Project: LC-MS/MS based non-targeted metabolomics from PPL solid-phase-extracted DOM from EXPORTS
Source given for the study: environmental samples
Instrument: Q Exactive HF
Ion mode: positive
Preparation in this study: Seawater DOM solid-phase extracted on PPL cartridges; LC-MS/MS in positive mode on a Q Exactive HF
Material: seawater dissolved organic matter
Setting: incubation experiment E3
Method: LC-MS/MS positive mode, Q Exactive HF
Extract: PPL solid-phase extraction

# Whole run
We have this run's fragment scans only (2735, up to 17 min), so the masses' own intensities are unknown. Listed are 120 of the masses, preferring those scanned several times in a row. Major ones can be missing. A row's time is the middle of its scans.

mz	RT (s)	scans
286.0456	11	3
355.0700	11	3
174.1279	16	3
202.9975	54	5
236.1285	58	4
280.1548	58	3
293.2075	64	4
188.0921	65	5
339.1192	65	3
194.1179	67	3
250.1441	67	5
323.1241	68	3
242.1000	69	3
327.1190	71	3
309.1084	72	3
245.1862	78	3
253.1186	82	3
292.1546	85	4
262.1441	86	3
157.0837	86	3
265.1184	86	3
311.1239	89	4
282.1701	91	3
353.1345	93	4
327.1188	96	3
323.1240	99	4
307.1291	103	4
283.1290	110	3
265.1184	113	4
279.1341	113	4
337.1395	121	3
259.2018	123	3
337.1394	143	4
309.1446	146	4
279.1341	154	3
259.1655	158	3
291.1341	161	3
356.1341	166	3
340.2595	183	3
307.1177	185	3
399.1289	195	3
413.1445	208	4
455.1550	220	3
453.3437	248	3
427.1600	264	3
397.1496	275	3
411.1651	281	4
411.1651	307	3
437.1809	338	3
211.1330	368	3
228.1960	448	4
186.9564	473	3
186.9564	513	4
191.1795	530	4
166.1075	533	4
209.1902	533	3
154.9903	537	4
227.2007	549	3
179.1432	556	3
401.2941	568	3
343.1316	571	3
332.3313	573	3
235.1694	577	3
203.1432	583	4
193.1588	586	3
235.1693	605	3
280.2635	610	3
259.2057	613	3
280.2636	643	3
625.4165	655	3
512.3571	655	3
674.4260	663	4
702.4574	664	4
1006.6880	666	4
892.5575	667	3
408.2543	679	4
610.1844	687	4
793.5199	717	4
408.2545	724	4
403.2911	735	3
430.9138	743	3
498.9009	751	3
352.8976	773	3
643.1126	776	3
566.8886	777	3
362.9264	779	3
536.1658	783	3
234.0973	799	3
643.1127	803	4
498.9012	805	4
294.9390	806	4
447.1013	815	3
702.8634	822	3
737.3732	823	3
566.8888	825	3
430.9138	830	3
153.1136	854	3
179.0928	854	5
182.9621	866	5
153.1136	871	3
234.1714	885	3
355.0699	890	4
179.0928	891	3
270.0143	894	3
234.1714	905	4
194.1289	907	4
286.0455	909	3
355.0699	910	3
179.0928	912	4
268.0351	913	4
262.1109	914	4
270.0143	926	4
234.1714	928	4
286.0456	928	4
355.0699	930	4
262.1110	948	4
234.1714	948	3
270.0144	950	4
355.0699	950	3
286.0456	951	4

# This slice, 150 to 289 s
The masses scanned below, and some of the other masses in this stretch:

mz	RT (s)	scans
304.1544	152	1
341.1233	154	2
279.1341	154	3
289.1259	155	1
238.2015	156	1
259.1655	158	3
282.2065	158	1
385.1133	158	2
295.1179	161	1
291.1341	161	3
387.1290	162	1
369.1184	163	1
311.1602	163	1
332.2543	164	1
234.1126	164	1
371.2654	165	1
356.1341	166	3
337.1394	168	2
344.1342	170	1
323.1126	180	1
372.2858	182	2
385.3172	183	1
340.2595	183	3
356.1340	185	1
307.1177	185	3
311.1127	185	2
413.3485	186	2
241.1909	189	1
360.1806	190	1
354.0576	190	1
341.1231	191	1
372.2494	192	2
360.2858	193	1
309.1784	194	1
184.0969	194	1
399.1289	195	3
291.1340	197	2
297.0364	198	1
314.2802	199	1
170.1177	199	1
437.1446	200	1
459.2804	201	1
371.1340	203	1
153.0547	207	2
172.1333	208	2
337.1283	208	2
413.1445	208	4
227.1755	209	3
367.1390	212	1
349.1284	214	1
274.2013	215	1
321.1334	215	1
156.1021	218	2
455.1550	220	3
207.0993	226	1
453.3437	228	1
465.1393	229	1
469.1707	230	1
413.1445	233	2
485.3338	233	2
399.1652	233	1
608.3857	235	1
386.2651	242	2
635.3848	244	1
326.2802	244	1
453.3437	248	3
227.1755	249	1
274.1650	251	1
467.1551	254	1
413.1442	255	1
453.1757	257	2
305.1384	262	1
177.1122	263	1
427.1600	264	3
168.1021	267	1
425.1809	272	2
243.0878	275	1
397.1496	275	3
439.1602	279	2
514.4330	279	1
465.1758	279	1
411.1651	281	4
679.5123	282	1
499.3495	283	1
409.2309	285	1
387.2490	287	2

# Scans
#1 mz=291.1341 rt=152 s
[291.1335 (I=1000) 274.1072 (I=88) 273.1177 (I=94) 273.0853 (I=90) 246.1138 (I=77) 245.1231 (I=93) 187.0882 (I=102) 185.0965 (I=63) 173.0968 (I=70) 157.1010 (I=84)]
Ion formula probably C15H19N2O4+.
Assigned peaks: 157.1010 C12H13+; 173.0968 C12H13O+; 185.0965 C13H13O+; 246.1138 C14H16NO3+; 291.1335 C15H19N2O4+ (precursor)

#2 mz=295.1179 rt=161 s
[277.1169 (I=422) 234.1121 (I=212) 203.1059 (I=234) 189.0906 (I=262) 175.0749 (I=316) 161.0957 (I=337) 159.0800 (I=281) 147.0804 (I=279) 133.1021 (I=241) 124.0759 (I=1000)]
Small ions: 147.0804 C10H11O+, 124.0759 C7H10NO+. No confident formula. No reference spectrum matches.

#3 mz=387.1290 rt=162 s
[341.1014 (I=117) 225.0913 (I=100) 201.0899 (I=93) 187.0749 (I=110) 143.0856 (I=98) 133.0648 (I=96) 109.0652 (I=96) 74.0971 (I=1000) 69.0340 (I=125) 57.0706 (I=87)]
Ion formula probably C17H23O10+. This ion alone may not settle the call. Much of the strong signal is not assigned to this ion.

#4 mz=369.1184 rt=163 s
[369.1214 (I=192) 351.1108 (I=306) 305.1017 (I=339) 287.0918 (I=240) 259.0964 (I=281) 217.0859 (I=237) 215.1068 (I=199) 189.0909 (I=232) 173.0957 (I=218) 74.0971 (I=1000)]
Ion C17H21O9+, likely [M+H]+ of C17H20O9; structure open.
Assigned peaks: 173.0957 C12H13O+; 189.0909 C12H13O2+; 215.1068 C14H15O2+; 217.0859 C13H13O3+; 259.0964 C15H15O4+; 287.0918 C16H15O5+; 369.1214 C17H21O9+ (precursor)

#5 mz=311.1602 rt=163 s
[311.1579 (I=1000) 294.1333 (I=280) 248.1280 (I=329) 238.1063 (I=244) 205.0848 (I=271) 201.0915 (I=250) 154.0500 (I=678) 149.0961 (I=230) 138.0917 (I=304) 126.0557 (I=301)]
Mass differences fit NH3 to 294.1333. Small ions: 154.0500 C7H8NO3+, 149.0961 C10H13O+, 138.0917 C8H12NO+, 126.0557 C6H8NO2+. No confident formula. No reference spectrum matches.

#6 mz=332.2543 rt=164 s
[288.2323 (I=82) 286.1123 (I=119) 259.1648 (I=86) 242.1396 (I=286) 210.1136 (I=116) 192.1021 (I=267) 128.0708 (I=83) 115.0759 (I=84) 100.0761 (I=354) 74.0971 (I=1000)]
Small ions: 128.0708 C6H10NO2+, 115.0759 C6H11O2+, 100.0761 C5H10NO+, 74.0971 C4H12N+. Candidate ion formulas, none certain: C16H34N3O4+, score 0.17. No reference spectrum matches.

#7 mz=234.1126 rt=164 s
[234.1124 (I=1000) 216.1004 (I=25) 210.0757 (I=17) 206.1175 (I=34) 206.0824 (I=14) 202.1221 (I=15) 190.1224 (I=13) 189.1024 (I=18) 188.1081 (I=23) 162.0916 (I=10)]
Ion formula C13H16NO3+; adduct and structure open.

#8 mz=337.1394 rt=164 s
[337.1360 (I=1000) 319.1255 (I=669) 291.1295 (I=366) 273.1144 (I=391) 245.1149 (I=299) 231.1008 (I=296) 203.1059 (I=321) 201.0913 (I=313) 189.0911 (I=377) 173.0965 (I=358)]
No confident formula. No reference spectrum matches.

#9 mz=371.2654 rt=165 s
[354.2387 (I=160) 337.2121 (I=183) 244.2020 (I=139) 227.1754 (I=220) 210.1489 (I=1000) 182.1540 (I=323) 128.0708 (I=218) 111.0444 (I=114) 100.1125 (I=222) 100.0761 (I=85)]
Likely N'-[6-[(6-amino-6-oxohexanoyl)amino]hexyl]hexanediamide, NC(=O)CCCCC(=O)NCCCCCCNC(=O)CCCCC(N)=O (C18H34N4O4, [M+H]+).
Chance of each structure for C18H34N4O4 [M+H]+: N'-[6-[(6-amino-6-oxohexanoyl)amino]hexyl]hexanediamide, NC(=O)CCCCC(=O)NCCCCCCNC(=O)CCCCC(N)=O: 0.76; other: 0.24
Assigned peaks: 100.0761 C5H10NO+ (*CCCCC(N)=O); 100.1125 C6H14N+; 111.0444 C6H7O2+; 128.0708 C6H10NO2+ (*C(=O)CCCCC(N)=O); 182.1540 C11H20NO+; 210.1489 C12H20NO2+; 227.1754 C12H23N2O2+ (*CCCCCCNC(=O)CCCCC(N)=O); 244.2020 C12H26N3O2+ (*NCCCCCCNC(=O)CCCCC(N)=O)

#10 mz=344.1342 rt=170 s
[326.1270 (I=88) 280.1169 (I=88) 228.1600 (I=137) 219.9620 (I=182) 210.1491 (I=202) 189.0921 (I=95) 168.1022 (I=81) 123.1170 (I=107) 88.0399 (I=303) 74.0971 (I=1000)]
Ion C15H22NO8+, likely [M+H]+ of C15H21NO8; structure open.
Assigned peaks: 74.0971 C4H12N+; 88.0399 C3H6NO2+; 123.1170 C9H15+; 168.1022 C9H14NO2+; 189.0921 C12H13O2+; 210.1491 C12H20NO2+; 228.1600 C12H22NO3+

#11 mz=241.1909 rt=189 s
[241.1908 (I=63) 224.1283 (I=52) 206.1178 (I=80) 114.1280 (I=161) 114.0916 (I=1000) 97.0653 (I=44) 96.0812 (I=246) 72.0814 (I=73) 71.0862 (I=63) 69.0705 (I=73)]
Ion formula probably C13H25N2O2+.
Assigned peaks: 69.0705 C5H9+; 71.0862 C5H11+; 72.0814 C4H10N+; 96.0812 C6H10N+; 97.0653 C6H9O+; 114.0916 C6H12NO+; 114.1280 C7H16N+; 241.1908 C13H25N2O2+ (precursor)

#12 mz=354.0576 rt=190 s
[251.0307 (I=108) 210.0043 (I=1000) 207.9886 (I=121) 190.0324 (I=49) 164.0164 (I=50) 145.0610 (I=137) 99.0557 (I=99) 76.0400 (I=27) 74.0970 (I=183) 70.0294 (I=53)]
Candidate ion formulas, none certain: C14H16N3O4S2+, score 0.63; C10H14N5NaO6P+, score 0.10. The first would be C14H15N3O4S2 as [M+H]+. If C14H16N3O4S2+: assigned product ions: 251.0307 C11H11N2OS2+, 210.0043 C9H8NOS2+, 207.9886 C9H6NOS2+, 190.0324 C10H8NOS+, 164.0164 C8H6NOS+, 145.0610 C5H9N2O3+, 99.0557 C4H7N2O+, 70.0294 C3H4NO+. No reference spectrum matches.

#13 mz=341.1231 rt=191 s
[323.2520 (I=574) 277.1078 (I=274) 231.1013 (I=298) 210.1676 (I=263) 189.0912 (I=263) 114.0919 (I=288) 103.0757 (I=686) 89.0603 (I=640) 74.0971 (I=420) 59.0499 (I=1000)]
Ion C16H21O8+, likely [M+H]+ of C16H20O8; structure open.
Assigned peaks: 59.0499 C3H7O+; 89.0603 C4H9O2+; 103.0757 C5H11O2+; 189.0912 C12H13O2+; 231.1013 C14H15O3+; 277.1078 C15H17O5+

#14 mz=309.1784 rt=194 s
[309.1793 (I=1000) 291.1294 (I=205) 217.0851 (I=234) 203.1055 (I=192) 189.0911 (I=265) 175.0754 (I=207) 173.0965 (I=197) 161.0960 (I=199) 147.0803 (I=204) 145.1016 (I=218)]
Ion C14H26N2NaO4+, likely [M+Na]+ of C14H26N2O4; structure open. This ion alone may not settle the call.
Assigned peaks: 145.1016 C11H13+; 147.0803 C10H11O+; 161.0960 C11H13O+; 173.0965 C12H13O+; 175.0754 C11H11O2+; 189.0911 C12H13O2+; 203.1055 C11H16NaO2+; 309.1793 C14H26N2NaO4+ (precursor)

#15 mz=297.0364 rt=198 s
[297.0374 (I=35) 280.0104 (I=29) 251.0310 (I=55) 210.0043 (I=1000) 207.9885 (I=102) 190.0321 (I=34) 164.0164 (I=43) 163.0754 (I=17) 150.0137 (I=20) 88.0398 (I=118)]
Ion C12H13N2O3S2+, likely [M+H]+ of C12H12N2O3S2; structure open.
Assigned peaks: 88.0398 C3H6NO2+; 164.0164 C8H6NOS+; 207.9885 C9H6NOS2+; 210.0043 C9H8NOS2+; 251.0310 C11H11N2OS2+; 297.0374 C12H13N2O3S2+ (precursor)

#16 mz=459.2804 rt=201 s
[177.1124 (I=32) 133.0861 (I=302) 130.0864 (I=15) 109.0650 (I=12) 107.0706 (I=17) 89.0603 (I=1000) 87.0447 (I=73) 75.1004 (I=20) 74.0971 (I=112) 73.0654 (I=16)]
[M+H]+ of C20H42O11: decaethylene glycol, OCCOCCOCCOCCOCCOCCOCCOCCOCCOCCO. Likely class: Organooxygen compounds.
Chance of each structure for C20H42O11 [M+H]+: decaethylene glycol, OCCOCCOCCOCCOCCOCCOCCOCCOCCOCCO: 0.90; other: 0.10
Assigned peaks: 87.0447 C4H7O2+; 89.0603 C4H9O2+ (*CCOCCO); 133.0861 C6H13O3+ (*CCOCCOCCO)

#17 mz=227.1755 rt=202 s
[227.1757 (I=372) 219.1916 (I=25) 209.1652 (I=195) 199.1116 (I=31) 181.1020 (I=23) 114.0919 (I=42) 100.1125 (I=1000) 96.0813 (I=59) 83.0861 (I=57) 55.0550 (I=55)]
Ion formula C12H23N2O2+; adduct and structure open.
Assigned peaks: 55.0550 C4H7+; 83.0861 C6H11+; 96.0813 C6H10N+; 100.1125 C6H14N+; 114.0919 C6H12NO+; 209.1652 C12H21N2O+; 227.1757 C12H23N2O2+ (precursor)

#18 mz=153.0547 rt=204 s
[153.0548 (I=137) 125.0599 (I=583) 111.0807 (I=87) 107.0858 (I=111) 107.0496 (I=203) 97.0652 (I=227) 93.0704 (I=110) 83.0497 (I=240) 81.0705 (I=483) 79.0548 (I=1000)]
Ion formula C8H9O3+; adduct and structure open.
Assigned peaks: 79.0548 C6H7+; 81.0705 C6H9+; 83.0497 C5H7O+; 97.0652 C6H9O+; 107.0496 C7H7O+; 125.0599 C7H9O2+; 153.0548 C8H9O3+ (precursor)

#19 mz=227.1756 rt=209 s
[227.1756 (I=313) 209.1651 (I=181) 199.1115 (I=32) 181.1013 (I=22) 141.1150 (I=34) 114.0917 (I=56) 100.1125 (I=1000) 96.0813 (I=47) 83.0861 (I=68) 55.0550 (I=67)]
Ion formula C12H23N2O2+; adduct and structure open.
Assigned peaks: 55.0550 C4H7+; 83.0861 C6H11+; 96.0813 C6H10N+; 100.1125 C6H14N+; 114.0917 C6H12NO+; 209.1651 C12H21N2O+; 227.1756 C12H23N2O2+ (precursor)

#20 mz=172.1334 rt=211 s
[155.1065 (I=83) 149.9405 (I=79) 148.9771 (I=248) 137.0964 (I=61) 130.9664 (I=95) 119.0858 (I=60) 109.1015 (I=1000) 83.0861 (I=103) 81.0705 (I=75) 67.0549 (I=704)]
Ion C9H18NO2+, likely [M+NH4]+ of C9H14O2; structure open.
Assigned peaks: 67.0549 C5H7+; 81.0705 C6H9+; 83.0861 C6H11+; 109.1015 C8H13+; 119.0858 C9H11+; 137.0964 C9H13O+; 155.1065 C9H15O2+

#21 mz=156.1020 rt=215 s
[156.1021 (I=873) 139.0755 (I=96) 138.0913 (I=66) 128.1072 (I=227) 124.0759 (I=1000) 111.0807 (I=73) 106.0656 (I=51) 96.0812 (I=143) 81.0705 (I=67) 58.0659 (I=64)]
Ion formula C8H14NO2+; adduct and structure open.
Assigned peaks: 58.0659 C3H8N+; 81.0705 C6H9+; 96.0812 C6H10N+; 106.0656 C7H8N+; 111.0807 C7H11O+; 124.0759 C7H10NO+; 128.1072 C7H14NO+; 138.0913 C8H12NO+; 139.0755 C8H11O2+; 156.1021 C8H14NO2+ (precursor)

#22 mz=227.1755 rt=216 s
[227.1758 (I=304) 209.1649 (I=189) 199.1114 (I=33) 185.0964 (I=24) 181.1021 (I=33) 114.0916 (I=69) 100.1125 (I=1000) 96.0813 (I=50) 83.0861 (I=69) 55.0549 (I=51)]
Ion formula C12H23N2O2+; adduct and structure open.
Chance of each structure for C12H22N2O2 [M+H]+: 1,8-diazacyclotetradecane-2,7-dione, O=C1CCCCC(=O)NCCCCCCN1: 0.23; other: 0.77
Assigned peaks: 55.0549 C4H7+; 83.0861 C6H11+; 96.0813 C6H10N+; 100.1125 C6H14N+; 114.0916 C6H12NO+; 209.1649 C12H21N2O+; 227.1758 C12H23N2O2+ (precursor)

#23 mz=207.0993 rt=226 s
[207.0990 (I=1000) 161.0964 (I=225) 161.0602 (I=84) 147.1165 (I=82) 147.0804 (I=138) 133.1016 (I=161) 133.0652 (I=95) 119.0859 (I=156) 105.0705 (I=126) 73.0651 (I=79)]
Ion C10H16NaO3+, likely [M+Na]+ of C10H16O3; structure open.
Chance of each structure for C10H16O3 [M+Na]+: 3-isopropenyl-6-oxoheptanoic acid, C=C(C)C(CCC(C)=O)CC(=O)O: 0.10; other: 0.90
Assigned peaks: 73.0651 C4H9O+; 105.0705 C8H9+; 119.0859 C9H11+; 133.0652 C9H9O+; 133.1016 C10H13+; 147.0804 C10H11O+; 207.0990 C10H16NaO3+ (precursor)

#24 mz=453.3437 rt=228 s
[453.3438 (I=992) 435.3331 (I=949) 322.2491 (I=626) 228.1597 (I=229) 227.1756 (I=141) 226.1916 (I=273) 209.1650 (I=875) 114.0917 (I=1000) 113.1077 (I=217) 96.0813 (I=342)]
Ion formula C24H45N4O4+; adduct and structure open. Likely class: Lactams.
Assigned peaks: 96.0813 C6H10N+; 113.1077 C6H13N2+; 114.0917 C6H12NO+; 209.1650 C12H21N2O+; 226.1916 C12H24N3O+; 227.1756 C12H23N2O2+; 228.1597 C12H22NO3+; 322.2491 C18H32N3O2+; 435.3331 C24H43N4O3+; 453.3438 C24H45N4O4+ (precursor)

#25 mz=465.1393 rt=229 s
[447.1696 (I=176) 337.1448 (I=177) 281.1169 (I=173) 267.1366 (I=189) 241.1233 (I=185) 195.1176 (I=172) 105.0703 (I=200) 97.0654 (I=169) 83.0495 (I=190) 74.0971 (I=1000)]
Small ions: 105.0703 C8H9+, 97.0654 C6H9O+, 83.0495 C5H7O+, 74.0971 C4H12N+. No confident formula. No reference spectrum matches.

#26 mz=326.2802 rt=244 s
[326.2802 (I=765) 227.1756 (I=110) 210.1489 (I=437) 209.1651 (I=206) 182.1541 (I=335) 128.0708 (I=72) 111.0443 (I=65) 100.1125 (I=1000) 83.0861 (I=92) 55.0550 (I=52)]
Ion C18H36N3O2+, likely [M+H]+ of C18H35N3O2; structure open.
Chance of each structure for C18H35N3O2 [M+H]+: C=CCCCCNC(=O)CCCCC(=O)NCCCCCCN (in silico): 0.13; other: 0.87
Assigned peaks: 55.0550 C4H7+; 83.0861 C6H11+; 100.1125 C6H14N+; 111.0443 C6H7O2+; 128.0708 C6H10NO2+; 182.1541 C11H20NO+; 209.1651 C12H21N2O+; 210.1489 C12H20NO2+; 227.1756 C12H23N2O2+; 326.2802 C18H36N3O2+ (precursor)

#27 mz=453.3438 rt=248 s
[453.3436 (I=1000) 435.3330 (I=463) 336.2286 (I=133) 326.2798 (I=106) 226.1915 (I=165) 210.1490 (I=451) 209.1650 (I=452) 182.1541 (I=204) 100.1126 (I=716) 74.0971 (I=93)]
Ion formula C24H45N4O4+; adduct and structure open.
Assigned peaks: 74.0971 C4H12N+; 100.1126 C6H14N+; 182.1541 C11H20NO+; 209.1650 C12H21N2O+; 210.1490 C12H20NO2+; 226.1915 C12H24N3O+; 336.2286 C18H30N3O3+; 453.3436 C24H45N4O4+ (precursor)

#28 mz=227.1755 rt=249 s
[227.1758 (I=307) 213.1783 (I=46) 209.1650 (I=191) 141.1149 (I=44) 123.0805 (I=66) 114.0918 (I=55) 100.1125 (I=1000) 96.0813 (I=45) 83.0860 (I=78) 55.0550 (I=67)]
Ion formula C12H23N2O2+; adduct and structure open.
Assigned peaks: 55.0550 C4H7+; 83.0860 C6H11+; 96.0813 C6H10N+; 100.1125 C6H14N+; 114.0918 C6H12NO+; 123.0805 C8H11O+; 209.1650 C12H21N2O+; 227.1758 C12H23N2O2+ (precursor)

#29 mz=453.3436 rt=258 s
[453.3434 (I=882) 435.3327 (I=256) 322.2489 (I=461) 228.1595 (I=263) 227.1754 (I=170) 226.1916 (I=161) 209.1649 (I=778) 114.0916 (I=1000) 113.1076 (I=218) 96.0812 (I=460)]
Ion formula C24H45N4O4+; adduct and structure open. Likely class: Lactams.
Assigned peaks: 96.0812 C6H10N+; 113.1076 C6H13N2+; 114.0916 C6H12NO+; 209.1649 C12H21N2O+; 226.1916 C12H24N3O+; 227.1754 C12H23N2O2+; 228.1595 C12H22NO3+; 453.3434 C24H45N4O4+ (precursor)

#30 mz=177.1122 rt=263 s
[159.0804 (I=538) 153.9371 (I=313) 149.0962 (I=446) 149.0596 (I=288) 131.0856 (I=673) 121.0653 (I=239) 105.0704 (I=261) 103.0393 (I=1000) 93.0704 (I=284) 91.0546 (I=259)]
Ion C8H17O4+, likely [M+H]+ of C8H16O4; structure open.

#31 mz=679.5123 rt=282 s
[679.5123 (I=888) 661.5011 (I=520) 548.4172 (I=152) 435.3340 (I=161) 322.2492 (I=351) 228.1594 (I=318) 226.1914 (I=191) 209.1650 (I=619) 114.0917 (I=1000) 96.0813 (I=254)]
Ion formula C36H67N6O6+; adduct and structure open.
Assigned peaks: 96.0813 C6H10N+; 114.0917 C6H12NO+; 209.1650 C12H21N2O+; 226.1914 C12H24N3O+; 228.1594 C12H22NO3+; 322.2492 C18H32N3O2+; 435.3340 C24H43N4O3+; 548.4172 C30H54N5O4+; 679.5123 C36H67N6O6+ (precursor)

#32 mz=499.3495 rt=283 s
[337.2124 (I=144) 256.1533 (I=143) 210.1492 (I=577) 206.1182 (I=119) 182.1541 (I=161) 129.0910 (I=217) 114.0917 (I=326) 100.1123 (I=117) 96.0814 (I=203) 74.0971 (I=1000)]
Ion C25H47N4O6+, likely [M+H]+ of C25H46N4O6; structure open.
Assigned peaks: 74.0971 C4H12N+; 96.0814 C6H10N+; 100.1123 C6H14N+; 114.0917 C6H12NO+; 129.0910 C7H13O2+; 182.1541 C11H20NO+; 206.1182 C12H16NO2+; 210.1492 C12H20NO2+; 256.1533 C11H20N4O3+•; 337.2124 C18H29N2O4+

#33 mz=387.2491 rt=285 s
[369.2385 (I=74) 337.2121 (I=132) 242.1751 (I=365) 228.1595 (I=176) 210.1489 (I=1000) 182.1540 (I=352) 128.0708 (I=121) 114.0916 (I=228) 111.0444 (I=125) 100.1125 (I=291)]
Ion C19H35N2O6+, likely [M+H]+ of C19H34N2O6; structure open.
Assigned peaks: 100.1125 C6H14N+; 111.0444 C6H7O2+; 114.0916 C6H12NO+; 128.0708 C6H10NO2+; 182.1540 C11H20NO+; 210.1489 C12H20NO2+; 228.1595 C12H22NO3+; 242.1751 C13H24NO3+; 369.2385 C19H33N2O5+

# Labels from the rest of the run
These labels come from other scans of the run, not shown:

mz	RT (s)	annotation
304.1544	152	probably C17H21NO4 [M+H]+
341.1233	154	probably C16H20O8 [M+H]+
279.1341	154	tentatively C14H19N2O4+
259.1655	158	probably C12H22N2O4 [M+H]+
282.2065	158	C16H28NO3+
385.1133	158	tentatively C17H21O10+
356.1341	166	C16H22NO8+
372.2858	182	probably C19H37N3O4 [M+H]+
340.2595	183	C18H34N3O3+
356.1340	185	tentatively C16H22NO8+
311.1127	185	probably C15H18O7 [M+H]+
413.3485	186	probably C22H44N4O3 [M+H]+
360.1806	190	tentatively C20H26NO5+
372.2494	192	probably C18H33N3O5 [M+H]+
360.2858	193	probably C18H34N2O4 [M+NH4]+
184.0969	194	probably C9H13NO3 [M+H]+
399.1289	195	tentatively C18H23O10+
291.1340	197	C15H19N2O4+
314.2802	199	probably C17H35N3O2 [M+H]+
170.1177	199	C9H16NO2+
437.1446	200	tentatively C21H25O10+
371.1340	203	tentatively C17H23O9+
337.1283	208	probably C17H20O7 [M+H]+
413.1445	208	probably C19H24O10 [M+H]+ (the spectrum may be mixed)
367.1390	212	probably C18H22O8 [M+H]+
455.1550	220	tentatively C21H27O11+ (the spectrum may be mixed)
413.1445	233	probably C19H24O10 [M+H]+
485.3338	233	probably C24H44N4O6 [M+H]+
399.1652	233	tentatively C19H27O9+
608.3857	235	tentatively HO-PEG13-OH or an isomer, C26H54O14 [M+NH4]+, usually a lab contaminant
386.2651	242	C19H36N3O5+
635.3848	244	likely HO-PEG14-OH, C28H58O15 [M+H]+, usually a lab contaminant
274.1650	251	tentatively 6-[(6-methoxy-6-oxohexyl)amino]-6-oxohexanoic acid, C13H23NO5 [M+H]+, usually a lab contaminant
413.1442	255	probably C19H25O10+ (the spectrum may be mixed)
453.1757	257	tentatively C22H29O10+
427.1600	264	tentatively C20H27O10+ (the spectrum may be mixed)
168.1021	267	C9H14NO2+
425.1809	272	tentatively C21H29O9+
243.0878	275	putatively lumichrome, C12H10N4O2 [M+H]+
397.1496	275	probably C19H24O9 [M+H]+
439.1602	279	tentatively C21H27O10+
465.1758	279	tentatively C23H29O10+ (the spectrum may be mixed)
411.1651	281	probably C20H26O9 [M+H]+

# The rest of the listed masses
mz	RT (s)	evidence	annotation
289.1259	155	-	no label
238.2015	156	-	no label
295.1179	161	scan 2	no label
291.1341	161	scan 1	tentatively C15H19N2O4+
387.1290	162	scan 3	tentatively C17H23O10+ (the spectrum may be mixed)
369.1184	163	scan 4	probably C17H20O9 [M+H]+
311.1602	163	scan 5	no label
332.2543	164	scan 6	no label
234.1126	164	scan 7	probably C13H16NO3+
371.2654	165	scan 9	likely N'-[6-[(6-amino-6-oxohexanoyl)amino]hexyl]hexanediamide, C18H34N4O4 [M+H]+, usually a lab contaminant
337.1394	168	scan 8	no label
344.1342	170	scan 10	probably C15H21NO8 [M+H]+
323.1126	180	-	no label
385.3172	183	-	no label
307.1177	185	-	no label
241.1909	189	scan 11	tentatively C13H25N2O2+
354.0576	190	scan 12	no label
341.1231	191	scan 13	probably C16H20O8 [M+H]+
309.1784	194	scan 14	probably C14H26N2O4 [M+Na]+
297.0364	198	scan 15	probably C12H12N2O3S2 [M+H]+
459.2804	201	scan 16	decaethylene glycol, C20H42O11 [M+H]+, usually a lab contaminant
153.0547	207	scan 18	C8H9O3+
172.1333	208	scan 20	probably C9H14O2 [M+NH4]+
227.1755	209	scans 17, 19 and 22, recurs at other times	C12H23N2O2+ (perhaps background, or a peak's tail)
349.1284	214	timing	probably [M+H-H2O]+ of the molecule that gives 367.1390 (C18H22O8)
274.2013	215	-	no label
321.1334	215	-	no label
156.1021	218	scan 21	C8H14NO2+
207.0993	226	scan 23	probably C10H16O3 [M+Na]+
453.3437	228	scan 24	C24H45N4O4+
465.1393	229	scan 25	no label
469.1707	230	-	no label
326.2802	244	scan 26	probably C18H35N3O2 [M+H]+
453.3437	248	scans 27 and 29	C24H45N4O4+
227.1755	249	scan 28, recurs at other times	C12H23N2O2+ (perhaps background, or a peak's tail)
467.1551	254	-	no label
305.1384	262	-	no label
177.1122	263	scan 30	probably C8H16O4 [M+H]+
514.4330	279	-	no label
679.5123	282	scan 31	C36H67N6O6+
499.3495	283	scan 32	probably C25H46N4O6 [M+H]+
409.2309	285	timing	probably [M+Na]+ of the molecule that gives 387.2490 (C19H34N2O6)
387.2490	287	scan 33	probably C19H34N2O6 [M+H]+

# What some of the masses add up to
- At 212 s, 2 masses probably come from one molecule, C18H22O8: 367.1390 [M+H]+ and 349.1284 [M+H-H2O]+.
- At 287 s, 2 masses probably come from one molecule, C19H34N2O6: 387.2490 [M+H]+ and 409.2309 [M+Na]+.